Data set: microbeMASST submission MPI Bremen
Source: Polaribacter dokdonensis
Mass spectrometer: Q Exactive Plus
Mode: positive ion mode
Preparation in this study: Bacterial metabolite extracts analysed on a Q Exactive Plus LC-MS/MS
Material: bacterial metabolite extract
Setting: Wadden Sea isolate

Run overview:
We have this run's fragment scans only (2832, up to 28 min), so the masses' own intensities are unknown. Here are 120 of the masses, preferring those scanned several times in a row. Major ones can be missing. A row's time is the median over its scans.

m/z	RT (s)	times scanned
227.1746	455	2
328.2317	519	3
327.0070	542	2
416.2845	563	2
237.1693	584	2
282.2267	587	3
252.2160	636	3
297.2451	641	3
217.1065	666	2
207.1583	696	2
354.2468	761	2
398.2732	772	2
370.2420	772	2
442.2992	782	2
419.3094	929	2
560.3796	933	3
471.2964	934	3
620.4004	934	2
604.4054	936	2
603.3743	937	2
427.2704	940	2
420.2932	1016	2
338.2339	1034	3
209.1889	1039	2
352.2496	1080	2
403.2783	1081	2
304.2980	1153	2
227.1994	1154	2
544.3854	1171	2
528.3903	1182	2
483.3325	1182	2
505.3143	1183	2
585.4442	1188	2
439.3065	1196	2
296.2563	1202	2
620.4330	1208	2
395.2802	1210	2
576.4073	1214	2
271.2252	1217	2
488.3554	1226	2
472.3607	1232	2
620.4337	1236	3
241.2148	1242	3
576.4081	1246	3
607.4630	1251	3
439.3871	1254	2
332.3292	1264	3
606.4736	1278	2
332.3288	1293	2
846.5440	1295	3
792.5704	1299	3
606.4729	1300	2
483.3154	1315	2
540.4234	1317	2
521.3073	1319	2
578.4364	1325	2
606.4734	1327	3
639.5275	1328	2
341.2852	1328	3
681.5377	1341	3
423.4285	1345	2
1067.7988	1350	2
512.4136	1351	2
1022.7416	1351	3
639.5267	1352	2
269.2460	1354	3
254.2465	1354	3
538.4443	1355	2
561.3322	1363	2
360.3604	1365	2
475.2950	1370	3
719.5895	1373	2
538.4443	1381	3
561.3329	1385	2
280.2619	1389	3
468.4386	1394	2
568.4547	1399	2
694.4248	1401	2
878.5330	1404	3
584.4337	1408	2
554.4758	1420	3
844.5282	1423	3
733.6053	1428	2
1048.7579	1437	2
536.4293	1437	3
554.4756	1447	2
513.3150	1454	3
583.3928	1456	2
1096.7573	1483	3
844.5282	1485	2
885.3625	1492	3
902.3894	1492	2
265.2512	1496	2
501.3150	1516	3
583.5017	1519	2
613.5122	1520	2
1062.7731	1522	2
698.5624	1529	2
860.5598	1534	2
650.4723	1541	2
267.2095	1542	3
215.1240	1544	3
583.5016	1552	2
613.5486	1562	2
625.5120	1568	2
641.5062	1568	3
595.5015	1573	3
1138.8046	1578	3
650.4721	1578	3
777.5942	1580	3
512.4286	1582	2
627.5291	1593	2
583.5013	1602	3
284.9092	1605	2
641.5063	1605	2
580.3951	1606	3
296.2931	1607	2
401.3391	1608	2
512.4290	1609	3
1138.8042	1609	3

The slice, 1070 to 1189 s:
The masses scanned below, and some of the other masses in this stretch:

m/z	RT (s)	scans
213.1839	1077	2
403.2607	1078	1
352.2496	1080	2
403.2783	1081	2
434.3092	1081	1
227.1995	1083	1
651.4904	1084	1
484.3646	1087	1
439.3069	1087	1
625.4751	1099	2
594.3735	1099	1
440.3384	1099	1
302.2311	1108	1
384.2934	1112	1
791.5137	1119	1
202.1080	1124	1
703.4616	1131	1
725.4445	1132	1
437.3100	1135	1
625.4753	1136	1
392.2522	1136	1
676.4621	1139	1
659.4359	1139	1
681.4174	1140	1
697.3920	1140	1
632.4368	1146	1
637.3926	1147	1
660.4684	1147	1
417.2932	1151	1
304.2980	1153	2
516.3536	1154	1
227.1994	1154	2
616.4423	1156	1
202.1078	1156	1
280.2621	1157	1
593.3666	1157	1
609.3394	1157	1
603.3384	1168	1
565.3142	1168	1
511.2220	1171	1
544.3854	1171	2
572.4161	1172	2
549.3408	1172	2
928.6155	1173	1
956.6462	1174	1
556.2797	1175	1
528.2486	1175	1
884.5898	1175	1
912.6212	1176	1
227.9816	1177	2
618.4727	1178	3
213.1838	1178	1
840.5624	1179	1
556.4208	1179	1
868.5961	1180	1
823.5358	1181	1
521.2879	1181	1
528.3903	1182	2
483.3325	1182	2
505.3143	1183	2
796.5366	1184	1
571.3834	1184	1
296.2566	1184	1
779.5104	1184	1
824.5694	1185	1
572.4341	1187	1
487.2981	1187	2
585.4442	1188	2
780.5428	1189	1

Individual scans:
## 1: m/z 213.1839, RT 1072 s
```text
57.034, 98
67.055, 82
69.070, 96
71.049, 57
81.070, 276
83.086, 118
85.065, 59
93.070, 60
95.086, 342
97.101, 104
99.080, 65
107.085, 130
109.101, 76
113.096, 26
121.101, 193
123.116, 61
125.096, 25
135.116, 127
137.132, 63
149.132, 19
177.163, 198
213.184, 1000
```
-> Likely formula C13H24O2 ([M+H]+, ion C13H25O2+).
Peak assignments:
57.034 C3H5O+
67.055 C5H7+
69.070 C5H9+
71.049 C4H7O+
81.070 C6H9+
83.086 C6H11+
85.065 C5H9O+
93.070 C7H9+
95.086 C7H11+
97.101 C7H13+
99.080 C6H11O+
107.085 C8H11+
109.101 C8H13+
113.096 C7H13O+
123.116 C9H15+ (loss of C4H10O2)
125.096 C8H13O+ (loss of C5H12O)
135.116 C10H15+
137.132 C10H17+ (loss of C3H8O2)
149.132 C11H17+
177.163 C13H21+ (loss of 2 H2O)
213.184 C13H25O2+ precursor

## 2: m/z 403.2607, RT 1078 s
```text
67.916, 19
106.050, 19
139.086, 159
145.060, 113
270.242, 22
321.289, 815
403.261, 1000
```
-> Tentative formulas, best first: C20H39N2O4S+, score 0.82. The first would be C20H38N2O4S as [M+H]+. If C20H39N2O4S+: assigned ions: 321.289 C20H37N2O+, 145.060 C5H9N2O3+, 139.086 C7H11N2O+.

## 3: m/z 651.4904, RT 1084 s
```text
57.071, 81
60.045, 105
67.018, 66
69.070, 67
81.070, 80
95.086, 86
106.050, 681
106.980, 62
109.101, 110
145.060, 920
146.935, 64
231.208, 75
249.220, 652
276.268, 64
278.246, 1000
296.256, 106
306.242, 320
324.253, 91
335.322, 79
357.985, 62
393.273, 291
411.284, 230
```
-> Likely formula C37H66N2O7 ([M+H]+, ion C37H67N2O7+).
Peak assignments:
57.071 C4H9+
60.045 C2H6NO+
67.018 C4H3O+
69.070 C5H9+
81.070 C6H9+
95.086 C7H11+
106.050 C3H8NO3+
109.101 C8H13+
145.060 C5H9N2O3+
276.268 C19H34N+
306.242 C19H32NO2+
324.253 C19H34NO3+
393.273 C22H37N2O4+
411.284 C22H39N2O5+

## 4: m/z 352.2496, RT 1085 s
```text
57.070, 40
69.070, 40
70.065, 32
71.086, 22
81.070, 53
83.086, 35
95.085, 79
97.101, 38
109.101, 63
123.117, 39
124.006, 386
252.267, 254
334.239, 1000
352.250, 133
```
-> Likely formula C17H37NO4S ([M+H]+, ion C17H38NO4S+).

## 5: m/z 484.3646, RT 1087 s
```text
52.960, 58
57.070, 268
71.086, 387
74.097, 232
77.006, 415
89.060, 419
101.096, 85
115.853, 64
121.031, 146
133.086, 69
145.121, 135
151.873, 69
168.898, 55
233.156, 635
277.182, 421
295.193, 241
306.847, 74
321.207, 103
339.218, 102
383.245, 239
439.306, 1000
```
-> By mass alone: 133.086 C6H13O3+, 101.096 C6H13O+, 89.060 C4H9O2+, 74.097 C4H12N+, 71.086 C5H11+, 57.070 C4H9+. Often a marker: 89.060 (polyethylene glycol unit); isomers are possible.

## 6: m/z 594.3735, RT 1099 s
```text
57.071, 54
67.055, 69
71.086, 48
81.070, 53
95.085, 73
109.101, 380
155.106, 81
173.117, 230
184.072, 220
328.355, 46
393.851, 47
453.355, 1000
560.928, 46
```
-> Ion formula C29H57NO9P+; adduct and structure open.

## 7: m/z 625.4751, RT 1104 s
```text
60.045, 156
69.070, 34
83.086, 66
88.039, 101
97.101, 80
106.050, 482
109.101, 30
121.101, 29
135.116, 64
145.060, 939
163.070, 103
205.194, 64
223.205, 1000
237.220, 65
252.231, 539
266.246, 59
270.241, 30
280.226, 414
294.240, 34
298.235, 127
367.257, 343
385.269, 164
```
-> Likely formula C35H64N2O7 ([M+H]+, ion C35H65N2O7+). Class: Carboxylic acids and derivatives.
Possible structures for C35H64N2O7 [M+H]+ (probability):
0.06 CC(C)CCCCCCCC=CCCC(=O)OC(CCCCCCCCCC(C)C)CC(=O)NCC(=O)NC(CO)C(=O)O (in silico)
0.05 CCCCCC=CCCCCCCCC(=O)OC(CCCCCCC)CCCCCCC(=O)NCC(=O)NC(CO)C(=O)O
0.89 other
Peak assignments:
60.045 C2H6NO+
83.086 C6H11+
88.039 C3H6NO2+
97.101 C7H13+
106.050 C3H8NO3+
135.116 C10H15+
145.060 C5H9N2O3+
163.070 C5H11N2O4+
205.194 C15H25+
223.205 C15H27O+
237.220 C16H29O+
252.231 C16H30NO+
280.226 C17H30NO2+
385.269 C20H37N2O5+

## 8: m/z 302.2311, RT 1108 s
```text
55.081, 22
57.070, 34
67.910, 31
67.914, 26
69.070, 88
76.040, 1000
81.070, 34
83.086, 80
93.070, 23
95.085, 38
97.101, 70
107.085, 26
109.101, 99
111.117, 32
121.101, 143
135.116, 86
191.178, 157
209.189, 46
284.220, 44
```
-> A weak lead: FA 14:0;O amide of glycine, C16H31NO4, [M+H]+.
Peak assignments:
69.070 C5H9+
76.040 C2H6NO2+
83.086 C6H11+
97.101 C7H13+
109.101 C8H13+
121.101 C9H13+
135.116 C10H15+
191.178 C14H23+
209.189 C14H25O+ (loss of C2H7NO3)

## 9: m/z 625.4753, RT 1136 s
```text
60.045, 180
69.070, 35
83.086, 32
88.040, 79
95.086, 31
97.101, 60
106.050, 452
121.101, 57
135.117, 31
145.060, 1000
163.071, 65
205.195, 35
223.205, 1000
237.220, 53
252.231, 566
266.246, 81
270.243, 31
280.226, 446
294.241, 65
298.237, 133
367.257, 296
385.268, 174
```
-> Likely formula C35H64N2O7 ([M+H]+, ion C35H65N2O7+).
Possible structures for C35H64N2O7 [M+H]+ (probability):
0.06 CC(C)CCCCCCCC=CCCC(=O)OC(CCCCCCCCCC(C)C)CC(=O)NCC(=O)NC(CO)C(=O)O (in silico)
0.05 CCCCCC=CCCCCCCCC(=O)OC(CCCCCCC)CCCCCCC(=O)NCC(=O)NC(CO)C(=O)O
0.89 other
Peak assignments:
60.045 C2H6NO+
88.040 C3H6NO2+
97.101 C7H13+
106.050 C3H8NO3+
121.101 C9H13+
145.060 C5H9N2O3+
163.071 C5H11N2O4+
223.205 C15H27O+
252.231 C16H30NO+
280.226 C17H30NO2+
298.237 C17H32NO3+
367.257 C20H35N2O4+

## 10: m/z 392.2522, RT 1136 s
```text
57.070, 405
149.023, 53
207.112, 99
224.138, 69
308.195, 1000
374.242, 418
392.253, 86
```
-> Likely formula C21H33N3O4 ([M+H]+, ion C21H34N3O4+).

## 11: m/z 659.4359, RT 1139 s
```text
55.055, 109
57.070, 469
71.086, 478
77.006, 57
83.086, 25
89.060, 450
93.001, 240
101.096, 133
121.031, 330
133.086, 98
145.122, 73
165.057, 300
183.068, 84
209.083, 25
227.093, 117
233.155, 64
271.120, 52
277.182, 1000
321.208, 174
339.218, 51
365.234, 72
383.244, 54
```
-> Tentative composition C32H67O11S+.
Peak assignments:
55.055 C4H7+
57.070 C4H9+
71.086 C5H11+
77.006 C2H5OS+
89.060 C4H9O2+
93.001 C2H5O2S+
101.096 C6H13O+
121.031 C4H9O2S+
133.086 C6H13O3+
145.122 C8H17O2+
165.057 C6H13O3S+
183.068 C6H15O4S+
271.120 C10H23O6S+
277.182 C14H29O3S+
321.208 C16H33O4S+
339.218 C16H35O5S+
365.234 C18H37O5S+
383.244 C18H39O6S+

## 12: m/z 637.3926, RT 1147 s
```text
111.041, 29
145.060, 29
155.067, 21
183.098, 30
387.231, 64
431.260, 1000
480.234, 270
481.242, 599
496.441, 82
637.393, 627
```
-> Likely formula C30H62O10S ([M+Na]+, ion C30H62NaO10S+). This ion alone may not settle the call.
Peak assignments:
431.260 C20H40NaO8+
481.242 C20H42NaO9S+
637.393 C30H62NaO10S+ precursor

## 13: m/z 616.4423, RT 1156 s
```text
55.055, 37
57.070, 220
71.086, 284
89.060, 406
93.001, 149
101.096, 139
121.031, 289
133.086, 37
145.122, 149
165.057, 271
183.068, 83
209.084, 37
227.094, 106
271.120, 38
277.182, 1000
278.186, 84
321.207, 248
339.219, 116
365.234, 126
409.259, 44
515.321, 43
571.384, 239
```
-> By mass alone: 101.096 C6H13O+, 89.060 C4H9O2+, 71.086 C5H11+, 57.070 C4H9+. Often a marker: 89.060 (polyethylene glycol unit); isomers are possible.

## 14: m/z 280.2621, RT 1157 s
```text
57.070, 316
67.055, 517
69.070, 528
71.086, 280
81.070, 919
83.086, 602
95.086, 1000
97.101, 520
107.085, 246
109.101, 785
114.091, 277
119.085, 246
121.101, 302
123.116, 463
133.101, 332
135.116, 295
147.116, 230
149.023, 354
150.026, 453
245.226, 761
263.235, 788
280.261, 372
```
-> Ion formula C18H34NO+; adduct and structure open. Class: Fatty Acyls.
Peak assignments:
57.070 C4H9+
67.055 C5H7+
69.070 C5H9+
71.086 C5H11+
81.070 C6H9+
83.086 C6H11+
95.086 C7H11+
97.101 C7H13+
107.085 C8H11+
109.101 C8H13+
114.091 C6H12NO+
119.085 C9H11+
121.101 C9H13+
123.116 C9H15+
133.101 C10H13+
135.116 C10H15+
147.116 C11H15+
245.226 C18H29+ (loss of H2O + NH3)
280.261 C18H34NO+ precursor

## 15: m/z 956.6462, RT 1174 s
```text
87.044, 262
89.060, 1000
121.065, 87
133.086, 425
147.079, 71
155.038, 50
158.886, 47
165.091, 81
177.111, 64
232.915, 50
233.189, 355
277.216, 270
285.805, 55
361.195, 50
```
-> By mass alone: 133.086 C6H13O3+, 121.065 C8H9O+, 89.060 C4H9O2+, 87.044 C4H7O2+. Often a marker: 133.086 (polyethylene glycol unit), 89.060 (polyethylene glycol unit); isomers are possible.

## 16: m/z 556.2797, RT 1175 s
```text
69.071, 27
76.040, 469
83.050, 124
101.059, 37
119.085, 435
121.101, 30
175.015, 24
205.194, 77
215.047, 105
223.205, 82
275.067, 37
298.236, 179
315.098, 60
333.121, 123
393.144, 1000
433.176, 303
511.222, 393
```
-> By mass alone: 119.085 C9H11+, 83.050 C5H7O+, 76.040 C2H6NO2+.

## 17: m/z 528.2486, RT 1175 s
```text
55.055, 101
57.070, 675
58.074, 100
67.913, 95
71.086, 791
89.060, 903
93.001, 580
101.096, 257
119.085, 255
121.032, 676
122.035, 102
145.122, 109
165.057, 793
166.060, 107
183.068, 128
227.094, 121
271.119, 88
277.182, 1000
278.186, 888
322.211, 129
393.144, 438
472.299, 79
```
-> Tentative composition C29H39NO6P+. This ion alone may not settle the call.
Peak assignments:
55.055 C4H7+
57.070 C4H9+
71.086 C5H11+
101.096 C6H13O+
119.085 C9H11+
145.122 C8H17O2+
165.057 C12H7N+•
183.068 C12H9NO+•
227.094 C14H13NO2+•
277.182 C20H23N+•

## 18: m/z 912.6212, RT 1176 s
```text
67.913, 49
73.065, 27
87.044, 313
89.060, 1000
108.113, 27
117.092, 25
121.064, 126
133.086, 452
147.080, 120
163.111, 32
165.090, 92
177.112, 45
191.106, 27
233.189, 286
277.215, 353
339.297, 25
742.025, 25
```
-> Likely formula C46H86O16 ([M+NH4]+, ion C46H90NO16+).
Possible structures for C46H86O16 [M+NH4]+ (probability):
0.07 CCCCCCCCCCc1ccc(OCCOCCOCCOCCOCCOCCOCCOCCOCCOCCOCCOCCOCCOCCOCCO)cc1 (in silico)
0.06 CCOCCOCCOCCOCCOCCOCCOCCOCCOCCOCCOCCOCCOCCOCCOCCOc1ccc(C(C)(C)CC(C)(C)C)cc1 (in silico)
0.04 CCCCCCCCc1ccc(OCCOCCOCCOCCOCCOCCOCCOCCOCCOCCOCCOCCOCCOCCOCCOCC)cc1 (in silico)
0.83 other
Peak assignments:
87.044 C4H7O2+
89.060 C4H9O2+
121.064 C8H9O+
133.086 C6H13O3+
147.080 C10H11O+
165.090 C10H13O2+
177.112 C8H17O4+
233.189 C16H25O+
277.215 C18H29O2+

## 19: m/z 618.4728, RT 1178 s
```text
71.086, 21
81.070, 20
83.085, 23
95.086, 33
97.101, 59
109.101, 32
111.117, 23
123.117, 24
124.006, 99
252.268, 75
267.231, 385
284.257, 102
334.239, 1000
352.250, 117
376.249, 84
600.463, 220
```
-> Likely formula C34H67NO6S ([M+H]+, ion C34H68NO6S+).
Possible structures for C34H67NO6S [M+H]+ (probability):
0.10 CC(C)CCCCCCCCCCCC(=O)CC(=O)NC(CS(=O)(=O)O)C(O)CCCCCCCCCCCC(C)C (in silico)
0.90 other
Peak assignments:
97.101 C7H13+
124.006 C2H6NO3S+
252.268 C17H34N+
267.231 C17H31O2+
284.257 C17H34NO2+
334.239 C17H36NO3S+
352.250 C17H38NO4S+
600.463 C34H66NO5S+ (loss of H2O)

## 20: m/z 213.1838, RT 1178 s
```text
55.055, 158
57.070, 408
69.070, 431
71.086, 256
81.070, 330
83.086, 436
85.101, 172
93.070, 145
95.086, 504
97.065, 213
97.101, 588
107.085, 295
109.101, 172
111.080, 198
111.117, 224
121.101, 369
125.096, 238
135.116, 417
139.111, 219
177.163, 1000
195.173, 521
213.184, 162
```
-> Tentatively delta-Tridecalactone, CCCCCCCCC1CCCC(=O)O1 or a related isomer (C13H24O2, [M+H]+). Class: Lactones.
Peak assignments:
55.055 C4H7+
57.070 C4H9+
69.070 C5H9+
71.086 C5H11+
81.070 C6H9+
83.086 C6H11+
85.101 C6H13+
93.070 C7H9+
95.086 C7H11+
97.065 C6H9O+
97.101 C7H13+
107.085 C8H11+
109.101 C8H13+
111.080 C7H11O+
111.117 C8H15+
125.096 C8H13O+ (loss of C5H12O)
135.116 C10H15+
139.111 C9H15O+ (loss of C4H10O)
177.163 C13H21+ (loss of 2 H2O)
195.173 C13H23O+ (loss of H2O)
213.184 C13H25O2+ precursor

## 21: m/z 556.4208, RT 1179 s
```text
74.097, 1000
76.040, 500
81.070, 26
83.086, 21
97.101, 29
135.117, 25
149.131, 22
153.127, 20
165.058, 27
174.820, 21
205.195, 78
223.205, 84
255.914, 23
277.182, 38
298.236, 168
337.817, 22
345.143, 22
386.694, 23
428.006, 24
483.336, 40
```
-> By mass alone: 76.040 C2H6NO2+, 74.097 C4H12N+.

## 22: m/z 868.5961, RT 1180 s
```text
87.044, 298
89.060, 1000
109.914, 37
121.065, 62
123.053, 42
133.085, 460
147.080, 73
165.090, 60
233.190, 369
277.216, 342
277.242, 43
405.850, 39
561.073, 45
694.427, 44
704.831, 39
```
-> Tentative composition C44H86NO15+.
Peak assignments:
87.044 C4H7O2+
89.060 C4H9O2+
121.065 C8H9O+
133.085 C6H13O3+
147.080 C10H11O+
165.090 C10H13O2+
233.190 C16H25O+
277.216 C18H29O2+

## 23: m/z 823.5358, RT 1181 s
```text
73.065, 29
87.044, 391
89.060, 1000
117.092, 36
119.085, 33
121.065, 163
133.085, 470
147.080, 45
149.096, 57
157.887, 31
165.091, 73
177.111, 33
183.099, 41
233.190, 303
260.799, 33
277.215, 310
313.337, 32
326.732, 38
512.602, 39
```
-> Likely formula C42H78O15 ([M+H]+, ion C42H79O15+).
Possible structures for C42H78O15 [M+H]+ (probability):
0.33 Triton X-100.14, CC(C)(C)CC(C)(C)c1ccc(OCCOCCOCCOCCOCCOCCOCCOCCOCCOCCOCCOCCOCCOCCO)cc1
0.27 CCCCCCCCc1ccc(OCCOCCOCCOCCOCCOCCOCCOCCOCCOCCOCCOCCOCCOCCO)cc1
0.40 other
Peak assignments:
87.044 C4H7O2+
89.060 C4H9O2+
121.065 C8H9O+
133.085 C6H13O3+
147.080 C10H11O+
149.096 C10H13O+
165.091 C10H13O2+
233.190 C16H25O+
277.215 C18H29O2+

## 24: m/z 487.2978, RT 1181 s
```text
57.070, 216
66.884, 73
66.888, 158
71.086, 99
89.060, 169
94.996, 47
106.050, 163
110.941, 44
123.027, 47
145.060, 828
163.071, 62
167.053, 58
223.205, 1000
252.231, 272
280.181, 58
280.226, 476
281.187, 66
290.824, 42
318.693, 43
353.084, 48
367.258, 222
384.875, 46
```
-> Likely formula C24H42N2O8 ([M+H]+, ion C24H43N2O8+).
Peak assignments:
57.070 C4H9+
71.086 C5H11+
89.060 C4H9O2+
106.050 C3H8NO3+
145.060 C5H9N2O3+
163.071 C5H11N2O4+
223.205 C15H27O+
281.187 C15H25N2O3+
367.258 C20H35N2O4+

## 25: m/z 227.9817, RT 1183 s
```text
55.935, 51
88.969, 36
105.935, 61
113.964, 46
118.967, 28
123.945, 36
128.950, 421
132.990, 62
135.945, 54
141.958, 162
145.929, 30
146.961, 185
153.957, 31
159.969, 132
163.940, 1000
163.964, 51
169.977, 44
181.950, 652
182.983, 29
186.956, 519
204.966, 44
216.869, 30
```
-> Reads as inorganic or metal-containing ion.

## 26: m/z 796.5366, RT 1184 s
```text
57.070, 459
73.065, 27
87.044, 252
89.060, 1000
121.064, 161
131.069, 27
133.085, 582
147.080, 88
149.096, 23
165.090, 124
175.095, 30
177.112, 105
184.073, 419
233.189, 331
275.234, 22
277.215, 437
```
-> By mass alone: 121.064 C8H9O+, 89.060 C4H9O2+, 87.044 C4H7O2+, 57.070 C4H9+. Often a marker: 89.060 (polyethylene glycol unit); isomers are possible.

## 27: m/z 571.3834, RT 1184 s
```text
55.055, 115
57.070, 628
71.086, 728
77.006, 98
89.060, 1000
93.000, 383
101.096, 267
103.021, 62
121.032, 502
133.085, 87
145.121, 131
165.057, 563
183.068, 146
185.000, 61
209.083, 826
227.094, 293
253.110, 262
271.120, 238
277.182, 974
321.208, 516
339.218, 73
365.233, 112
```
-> By mass alone: 101.096 C6H13O+, 89.060 C4H9O2+, 71.086 C5H11+, 57.070 C4H9+, 55.055 C4H7+. Often a marker: 89.060 (polyethylene glycol unit); isomers are possible.

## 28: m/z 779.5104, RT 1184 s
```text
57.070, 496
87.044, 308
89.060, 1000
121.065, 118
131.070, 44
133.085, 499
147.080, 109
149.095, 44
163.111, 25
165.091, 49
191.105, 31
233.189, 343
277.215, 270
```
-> [M+H]+ of C40H74O14; best candidate, uncertain: Triton X-100.13, CC(C)(C)CC(C)(C)c1ccc(OCCOCCOCCOCCOCCOCCOCCOCCOCCOCCOCCOCCOCCO)cc1.
Possible structures for C40H74O14 [M+H]+ (probability):
0.54 Triton X-100.13, CC(C)(C)CC(C)(C)c1ccc(OCCOCCOCCOCCOCCOCCOCCOCCOCCOCCOCCOCCOCCO)cc1
0.05 CCCCCCCCc1ccc(OCCOCCOCCOCCOCCOCCOCCOCCOCCOCCOCCOCCOCCO)cc1
0.41 other
Peak assignments:
57.070 C4H9+
87.044 C4H7O2+
89.060 C4H9O2+
121.065 C8H9O+
131.070 C6H11O3+
133.085 C6H13O3+
147.080 C10H11O+
149.095 C10H13O+
165.091 C10H13O2+
233.189 C16H25O+
277.215 C18H29O2+

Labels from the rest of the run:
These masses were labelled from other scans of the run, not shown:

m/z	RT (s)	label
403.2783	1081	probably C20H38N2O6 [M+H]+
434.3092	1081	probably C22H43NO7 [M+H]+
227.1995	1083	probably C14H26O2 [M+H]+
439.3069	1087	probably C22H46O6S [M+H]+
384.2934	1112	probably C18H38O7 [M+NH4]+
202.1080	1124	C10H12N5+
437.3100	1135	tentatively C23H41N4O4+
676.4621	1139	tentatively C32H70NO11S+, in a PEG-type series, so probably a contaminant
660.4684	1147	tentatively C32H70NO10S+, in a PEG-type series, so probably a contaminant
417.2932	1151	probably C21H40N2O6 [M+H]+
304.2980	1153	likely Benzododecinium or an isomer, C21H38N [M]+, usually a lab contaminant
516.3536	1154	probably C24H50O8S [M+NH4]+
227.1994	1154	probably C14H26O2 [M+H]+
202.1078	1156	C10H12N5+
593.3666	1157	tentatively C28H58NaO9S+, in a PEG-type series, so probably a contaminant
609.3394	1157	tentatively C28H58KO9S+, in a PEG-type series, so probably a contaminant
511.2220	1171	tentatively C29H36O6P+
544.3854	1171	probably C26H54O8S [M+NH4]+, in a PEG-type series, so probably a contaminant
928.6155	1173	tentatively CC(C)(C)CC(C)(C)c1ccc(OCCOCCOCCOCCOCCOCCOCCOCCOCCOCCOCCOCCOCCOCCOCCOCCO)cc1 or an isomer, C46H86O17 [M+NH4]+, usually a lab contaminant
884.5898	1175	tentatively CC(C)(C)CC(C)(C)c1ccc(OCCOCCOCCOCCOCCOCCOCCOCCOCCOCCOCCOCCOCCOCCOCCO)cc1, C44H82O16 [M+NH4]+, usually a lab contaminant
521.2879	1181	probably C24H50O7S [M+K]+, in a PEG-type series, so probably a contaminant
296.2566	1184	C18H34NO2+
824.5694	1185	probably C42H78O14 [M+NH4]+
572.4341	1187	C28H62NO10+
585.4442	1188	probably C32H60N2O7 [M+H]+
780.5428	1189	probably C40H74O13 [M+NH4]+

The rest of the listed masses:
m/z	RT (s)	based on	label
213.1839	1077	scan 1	probably C13H24O2 [M+H]+
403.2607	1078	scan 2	not assigned
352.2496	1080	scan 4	probably C17H37NO4S [M+H]+
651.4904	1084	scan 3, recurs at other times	probably C37H66N2O7 [M+H]+ (perhaps background, or a peak's tail)
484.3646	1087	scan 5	not assigned
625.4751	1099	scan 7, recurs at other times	probably C35H64N2O7 [M+H]+ (perhaps background, or a peak's tail)
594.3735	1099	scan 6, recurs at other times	probably C29H57NO9P+ (perhaps background, or a peak's tail)
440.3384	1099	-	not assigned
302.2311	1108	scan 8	tentatively FA 14:0;O amide of glycine, C16H31NO4 [M+H]+
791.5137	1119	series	likely an ethoxylated polymer, one of a series with steps of C2H4O
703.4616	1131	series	likely an ethoxylated polymer, one of a series with steps of C2H4O
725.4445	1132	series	likely an ethoxylated polymer, one of a series with steps of C2H4O
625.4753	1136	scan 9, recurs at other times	probably C35H64N2O7 [M+H]+ (perhaps background, or a peak's tail)
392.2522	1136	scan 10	probably C21H33N3O4 [M+H]+
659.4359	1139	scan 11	tentatively C32H67O11S+, in a PEG-type series, so probably a contaminant
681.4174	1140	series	likely an ethoxylated polymer, one of a series with steps of C2H4O
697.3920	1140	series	likely an ethoxylated polymer, one of a series with steps of C2H4O
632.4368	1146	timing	probably [M+NH4]+ of the molecule that gives 637.3926 (C30H62O10S), in a PEG-type series, so probably a contaminant
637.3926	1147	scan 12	probably C30H62O10S [M+Na]+, in a PEG-type series, so probably a contaminant
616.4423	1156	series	likely an ethoxylated polymer, one of a series with steps of C2H4O
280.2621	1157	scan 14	C18H34NO+
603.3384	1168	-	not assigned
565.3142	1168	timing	probably [M+K]+ of the molecule that gives 544.3854 (C26H54O8S), in a PEG-type series, so probably a contaminant
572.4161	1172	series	likely an ethoxylated polymer, one of a series with steps of C2H4O
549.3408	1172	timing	probably [M+Na]+ of the molecule that gives 544.3854 (C26H54O8S), in a PEG-type series, so probably a contaminant
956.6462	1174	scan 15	not assigned
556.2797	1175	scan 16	not assigned
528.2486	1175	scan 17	tentatively C29H39NO6P+
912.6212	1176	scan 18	probably C46H86O16 [M+NH4]+
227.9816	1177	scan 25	probably an inorganic or metal-containing ion
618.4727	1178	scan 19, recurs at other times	probably C34H67NO6S [M+H]+ (perhaps background, or a peak's tail)
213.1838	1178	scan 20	tentatively delta-Tridecalactone or an isomer, C13H24O2 [M+H]+
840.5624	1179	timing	probably [M+NH4]+ of the molecule that gives 823.5358 (C42H78O15), in a PEG-type series, so probably a contaminant
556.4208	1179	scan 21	not assigned
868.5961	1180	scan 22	tentatively C44H86NO15+
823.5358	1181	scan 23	probably C42H78O15 [M+H]+, in a PEG-type series, so probably a contaminant
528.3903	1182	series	likely an ethoxylated polymer, one of a series with steps of C2H4O
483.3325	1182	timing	probably [M+H]+ of the molecule that gives 521.2879 (C24H50O7S), in a PEG-type series, so probably a contaminant
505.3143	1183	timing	probably [M+Na]+ of the molecule that gives 521.2879 (C24H50O7S), in a PEG-type series, so probably a contaminant
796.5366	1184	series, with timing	probably [M+NH4]+ of the molecule that gives 779.5104 (tentatively Triton X-100.13), usually a lab contaminant
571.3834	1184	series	likely an ethoxylated polymer, one of a series with steps of C2H4O
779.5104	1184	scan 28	tentatively Triton X-100.13, C40H74O14 [M+H]+, usually a lab contaminant
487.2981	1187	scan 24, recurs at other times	probably C24H42N2O8 [M+H]+ (perhaps background, or a peak's tail)

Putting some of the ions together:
- At 1147 s, 2 masses probably come from one molecule, C30H62O10S, in a PEG-type series, so probably a contaminant: 637.3926 [M+Na]+ and 632.4368 [M+NH4]+.
- At 1171 s, 3 masses probably come from one molecule, C26H54O8S, in a PEG-type series, so probably a contaminant: 544.3854 [M+NH4]+, 549.3408 [M+Na]+ and 565.3142 [M+K]+.
- At 1181 s, 2 masses probably come from one molecule, C42H78O15, in a PEG-type series, so probably a contaminant: 823.5358 [M+H]+ and 840.5624 [M+NH4]+.
- At 1181 s, 3 masses probably come from one molecule, C24H50O7S, in a PEG-type series, so probably a contaminant: 521.2879 [M+K]+, 483.3325 [M+H]+ and 505.3143 [M+Na]+.
- At 1184 s, 2 masses probably come from one molecule, tentatively Triton X-100.13 (C40H74O14), usually a lab contaminant: 779.5104 [M+H]+ and 796.5366 [M+NH4]+.